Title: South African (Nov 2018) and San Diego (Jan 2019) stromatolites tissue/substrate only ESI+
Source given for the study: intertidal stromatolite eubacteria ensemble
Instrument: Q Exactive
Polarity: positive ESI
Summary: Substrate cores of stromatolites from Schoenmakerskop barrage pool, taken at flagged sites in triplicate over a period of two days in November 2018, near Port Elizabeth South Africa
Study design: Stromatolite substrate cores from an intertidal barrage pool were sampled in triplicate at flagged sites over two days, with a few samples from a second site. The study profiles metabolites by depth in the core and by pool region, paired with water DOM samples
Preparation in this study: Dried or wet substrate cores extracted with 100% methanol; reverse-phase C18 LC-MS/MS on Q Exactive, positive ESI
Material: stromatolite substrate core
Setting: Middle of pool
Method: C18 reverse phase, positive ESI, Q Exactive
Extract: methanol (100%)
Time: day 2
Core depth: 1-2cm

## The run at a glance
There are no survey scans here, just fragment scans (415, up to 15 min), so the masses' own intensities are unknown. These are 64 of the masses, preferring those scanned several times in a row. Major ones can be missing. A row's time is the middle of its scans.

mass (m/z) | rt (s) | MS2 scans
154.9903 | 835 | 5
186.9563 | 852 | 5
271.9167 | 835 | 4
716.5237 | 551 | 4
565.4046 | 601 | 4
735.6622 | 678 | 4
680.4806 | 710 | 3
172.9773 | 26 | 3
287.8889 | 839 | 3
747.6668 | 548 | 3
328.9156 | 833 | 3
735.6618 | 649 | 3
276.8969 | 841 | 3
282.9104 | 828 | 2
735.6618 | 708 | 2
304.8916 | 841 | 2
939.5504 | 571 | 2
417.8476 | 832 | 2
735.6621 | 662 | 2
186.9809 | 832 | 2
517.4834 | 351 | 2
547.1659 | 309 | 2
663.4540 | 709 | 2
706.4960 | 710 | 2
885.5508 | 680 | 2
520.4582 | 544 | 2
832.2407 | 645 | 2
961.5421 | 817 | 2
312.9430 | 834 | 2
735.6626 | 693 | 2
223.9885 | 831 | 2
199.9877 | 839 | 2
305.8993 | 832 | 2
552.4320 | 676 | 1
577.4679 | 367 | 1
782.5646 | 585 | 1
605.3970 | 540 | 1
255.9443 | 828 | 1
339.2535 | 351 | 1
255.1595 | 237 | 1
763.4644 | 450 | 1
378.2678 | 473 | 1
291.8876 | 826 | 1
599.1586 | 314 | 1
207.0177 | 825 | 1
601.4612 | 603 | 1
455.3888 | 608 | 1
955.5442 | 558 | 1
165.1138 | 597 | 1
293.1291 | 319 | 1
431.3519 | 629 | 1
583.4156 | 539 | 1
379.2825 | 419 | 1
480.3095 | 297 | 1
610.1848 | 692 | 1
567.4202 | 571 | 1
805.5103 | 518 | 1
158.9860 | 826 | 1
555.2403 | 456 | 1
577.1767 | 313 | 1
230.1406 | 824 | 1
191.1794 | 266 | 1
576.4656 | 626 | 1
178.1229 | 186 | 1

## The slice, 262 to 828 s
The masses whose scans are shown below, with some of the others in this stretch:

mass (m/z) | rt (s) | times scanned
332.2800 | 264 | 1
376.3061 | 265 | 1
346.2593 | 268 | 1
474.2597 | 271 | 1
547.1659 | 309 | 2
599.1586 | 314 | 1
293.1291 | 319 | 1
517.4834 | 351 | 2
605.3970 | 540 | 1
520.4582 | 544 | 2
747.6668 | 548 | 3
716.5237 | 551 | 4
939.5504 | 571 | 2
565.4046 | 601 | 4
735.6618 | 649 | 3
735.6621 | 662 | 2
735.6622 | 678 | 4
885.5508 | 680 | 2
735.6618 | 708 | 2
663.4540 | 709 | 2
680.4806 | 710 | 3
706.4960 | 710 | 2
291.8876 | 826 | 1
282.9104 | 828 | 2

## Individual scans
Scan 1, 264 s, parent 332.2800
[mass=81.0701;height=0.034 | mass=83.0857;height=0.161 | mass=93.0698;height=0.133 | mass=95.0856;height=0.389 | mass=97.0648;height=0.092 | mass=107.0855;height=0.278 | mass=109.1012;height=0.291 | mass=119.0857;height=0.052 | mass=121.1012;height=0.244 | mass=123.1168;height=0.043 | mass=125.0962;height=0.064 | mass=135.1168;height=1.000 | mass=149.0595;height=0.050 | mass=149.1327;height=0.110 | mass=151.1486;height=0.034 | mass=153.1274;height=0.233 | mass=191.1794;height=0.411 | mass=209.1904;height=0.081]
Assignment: Likely formula C18H34O4 ([M+NH4]+, ion C18H38NO4+). Confidence 0.89.
Assigned peaks:
- 83.0857 C6H11+
- 93.0698 C7H9+
- 95.0856 C7H11+
- 97.0648 C6H9O+
- 107.0855 C8H11+
- 109.1012 C8H13+
- 119.0857 C9H11+
- 121.1012 C9H13+
- 123.1168 C9H15+
- 125.0962 C8H13O+
- 135.1168 C10H15+
- 149.1327 C11H17+
- 153.1274 C10H17O+
Candidates for C18H34O4 [M+NH4]+, with the chance of each:
- CC(C)CC(C)(C#CC(C)(CC(C)C)OCCO)OCCO: 29%
- not listed: 71%

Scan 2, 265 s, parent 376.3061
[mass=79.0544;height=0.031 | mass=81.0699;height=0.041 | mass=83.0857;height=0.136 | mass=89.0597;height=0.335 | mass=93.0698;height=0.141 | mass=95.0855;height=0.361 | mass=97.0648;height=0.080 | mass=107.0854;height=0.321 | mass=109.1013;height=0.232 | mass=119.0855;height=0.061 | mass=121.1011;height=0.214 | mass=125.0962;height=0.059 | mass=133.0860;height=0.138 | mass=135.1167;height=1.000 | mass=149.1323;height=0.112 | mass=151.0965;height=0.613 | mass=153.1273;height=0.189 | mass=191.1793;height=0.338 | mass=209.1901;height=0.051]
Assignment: Likely formula C20H38O5 ([M+NH4]+, ion C20H42NO5+). Confidence 0.89.
Assigned peaks:
- 81.0699 C6H9+
- 83.0857 C6H11+
- 93.0698 C7H9+
- 95.0855 C7H11+
- 97.0648 C6H9O+
- 107.0854 C8H11+
- 109.1013 C8H13+
- 119.0855 C9H11+
- 121.1011 C9H13+
- 125.0962 C8H13O+
- 135.1167 C10H15+
- 149.1323 C11H17+
- 151.0965 C6H15O4+
- 153.1273 C10H17O+
- 191.1793 C14H23+

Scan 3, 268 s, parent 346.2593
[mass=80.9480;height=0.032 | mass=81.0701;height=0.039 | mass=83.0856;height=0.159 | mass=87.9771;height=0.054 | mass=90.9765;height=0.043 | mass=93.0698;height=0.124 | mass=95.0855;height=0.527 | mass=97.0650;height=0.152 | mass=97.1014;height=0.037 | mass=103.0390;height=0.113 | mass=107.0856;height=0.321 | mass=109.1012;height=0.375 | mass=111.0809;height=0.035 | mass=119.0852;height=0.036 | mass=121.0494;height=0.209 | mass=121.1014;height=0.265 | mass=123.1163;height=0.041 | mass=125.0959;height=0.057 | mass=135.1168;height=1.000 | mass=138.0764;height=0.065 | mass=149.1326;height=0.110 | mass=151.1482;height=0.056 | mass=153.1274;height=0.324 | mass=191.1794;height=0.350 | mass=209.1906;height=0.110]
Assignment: Likely formula C18H32O5 ([M+NH4]+, ion C18H36NO5+). Confidence 0.74.
Assigned peaks:
- 83.0856 C6H11+
- 93.0698 C7H9+
- 95.0855 C7H11+
- 97.0650 C6H9O+
- 103.0390 C4H7O3+
- 107.0856 C8H11+
- 109.1012 C8H13+
- 121.0494 C4H9O4+
- 121.1014 C9H13+
- 123.1163 C9H15+
- 125.0959 C8H13O+
- 135.1168 C10H15+
- 149.1326 C11H17+
- 151.1482 C11H19+ (loss of C7H17NO5)
- 153.1274 C10H17O+ (loss of C8H19NO4)
- 209.1906 C14H25O+ (loss of C4H11NO4)

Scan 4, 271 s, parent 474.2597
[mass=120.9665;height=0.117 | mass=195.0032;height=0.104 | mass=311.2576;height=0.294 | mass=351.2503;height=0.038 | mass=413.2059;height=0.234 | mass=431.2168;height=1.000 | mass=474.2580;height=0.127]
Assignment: Tentatively the lipid LPE 16:1 (C21H42NO7P, [M+Na]+). Confidence 0.52.
Assigned peaks:
- 195.0032 C3H9NaO6P+
- 311.2576 C19H35O3+ (loss of C2H7NNaO4P)
- 413.2059 C19H35NaO6P+ (loss of C2H7NO)
- 431.2168 C19H37NaO7P+ (loss of C2H5N)
- 474.2580 precursor

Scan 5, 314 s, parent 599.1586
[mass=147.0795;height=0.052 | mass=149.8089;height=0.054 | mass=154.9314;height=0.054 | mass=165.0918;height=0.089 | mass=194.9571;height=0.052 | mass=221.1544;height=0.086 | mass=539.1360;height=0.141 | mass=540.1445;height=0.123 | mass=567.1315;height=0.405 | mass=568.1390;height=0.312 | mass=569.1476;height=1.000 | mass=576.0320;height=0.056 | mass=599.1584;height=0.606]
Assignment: Losses from the precursor: CH2O to 569.1476, CH4O to 567.1315, C2H4O2 to 539.1360. Low-mass fragments fit 165.0918 C10H13O2+. No confident formula. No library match.

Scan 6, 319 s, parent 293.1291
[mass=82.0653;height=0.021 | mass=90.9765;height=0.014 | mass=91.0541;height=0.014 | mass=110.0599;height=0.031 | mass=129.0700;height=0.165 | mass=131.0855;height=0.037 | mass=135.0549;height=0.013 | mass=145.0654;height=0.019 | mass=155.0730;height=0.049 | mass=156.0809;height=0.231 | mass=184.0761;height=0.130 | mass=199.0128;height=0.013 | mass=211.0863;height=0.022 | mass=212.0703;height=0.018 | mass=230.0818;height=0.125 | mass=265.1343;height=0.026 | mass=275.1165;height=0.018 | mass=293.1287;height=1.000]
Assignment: Losses from the precursor: CO to 265.1343. Formula candidates: C18H17N2O2+, score 0.75. The first would be C18H16N2O2 as [M+H]+. Under C18H17N2O2+: peaks explained: 275.1165 C18H15N2O+, 265.1343 C17H17N2O+, 212.0703 C13H10NO2+, 211.0863 C13H11N2O+, 184.0761 C12H10NO+, 156.0809 C11H10N+, 145.0654 C10H9O+, 135.0549 C7H7N2O+, 131.0855 C10H11+, 129.0700 C10H9+, 110.0599 C6H8NO+, 91.0541 C7H7+, 82.0653 C5H8N+. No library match.

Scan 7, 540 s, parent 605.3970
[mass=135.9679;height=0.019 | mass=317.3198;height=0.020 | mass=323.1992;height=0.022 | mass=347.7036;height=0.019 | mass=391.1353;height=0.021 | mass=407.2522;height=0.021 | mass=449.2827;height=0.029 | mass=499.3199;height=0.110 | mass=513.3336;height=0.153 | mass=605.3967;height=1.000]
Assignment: Likely formula C40H54O3 ([M+Na]+, ion C40H54NaO3+). Confidence 0.89. Class: Prenol lipids. Another ion of the same compound would help confirm this.
Assigned peaks:
- 317.3198 C23H41+
- 513.3336 C33H46NaO3+ (loss of C7H8)
- 605.3967 precursor

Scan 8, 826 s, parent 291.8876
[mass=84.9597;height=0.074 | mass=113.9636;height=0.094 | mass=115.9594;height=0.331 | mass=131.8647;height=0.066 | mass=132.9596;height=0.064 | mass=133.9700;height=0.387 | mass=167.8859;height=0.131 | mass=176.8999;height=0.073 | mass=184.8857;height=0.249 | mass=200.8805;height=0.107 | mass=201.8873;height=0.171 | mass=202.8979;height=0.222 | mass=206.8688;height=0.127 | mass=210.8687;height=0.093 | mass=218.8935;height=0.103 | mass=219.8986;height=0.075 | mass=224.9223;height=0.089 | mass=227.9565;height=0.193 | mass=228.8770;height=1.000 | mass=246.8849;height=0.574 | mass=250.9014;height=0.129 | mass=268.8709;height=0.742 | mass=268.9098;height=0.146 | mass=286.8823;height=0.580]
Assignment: Reads as inorganic or metal-containing ion. Confidence 0.80.

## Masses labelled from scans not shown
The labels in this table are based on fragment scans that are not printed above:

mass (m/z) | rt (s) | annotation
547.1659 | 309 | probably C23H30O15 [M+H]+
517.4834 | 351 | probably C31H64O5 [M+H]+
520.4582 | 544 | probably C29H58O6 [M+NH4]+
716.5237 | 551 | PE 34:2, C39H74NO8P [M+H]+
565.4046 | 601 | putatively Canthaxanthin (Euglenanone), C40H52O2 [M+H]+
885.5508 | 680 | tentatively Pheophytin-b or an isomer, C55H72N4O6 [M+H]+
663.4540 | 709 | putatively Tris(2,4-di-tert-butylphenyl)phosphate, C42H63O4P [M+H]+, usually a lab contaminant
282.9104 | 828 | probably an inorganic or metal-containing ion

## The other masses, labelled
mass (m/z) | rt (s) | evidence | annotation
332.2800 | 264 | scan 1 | probably C18H34O4 [M+NH4]+
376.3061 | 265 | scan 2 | probably C20H38O5 [M+NH4]+
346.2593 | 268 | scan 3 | probably C18H32O5 [M+NH4]+
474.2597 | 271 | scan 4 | tentatively LPE 16:1, C21H42NO7P [M+Na]+
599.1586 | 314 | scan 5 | unassigned
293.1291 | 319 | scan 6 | unassigned
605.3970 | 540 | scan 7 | probably C40H54O3 [M+Na]+
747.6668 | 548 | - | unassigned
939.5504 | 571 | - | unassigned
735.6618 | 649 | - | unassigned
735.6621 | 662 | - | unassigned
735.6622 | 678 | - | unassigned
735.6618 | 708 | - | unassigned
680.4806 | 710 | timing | probably [M+NH4]+ of the molecule that gives 663.4540 (putatively Tris(2,4-di-tert-butylphenyl)phosphate), usually a lab contaminant
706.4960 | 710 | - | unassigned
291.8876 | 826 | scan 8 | probably an inorganic or metal-containing ion

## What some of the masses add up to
- At 709 s, 2 masses probably come from one molecule, putatively Tris(2,4-di-tert-butylphenyl)phosphate (C42H63O4P), usually a lab contaminant: 663.4540 [M+H]+ and 680.4806 [M+NH4]+.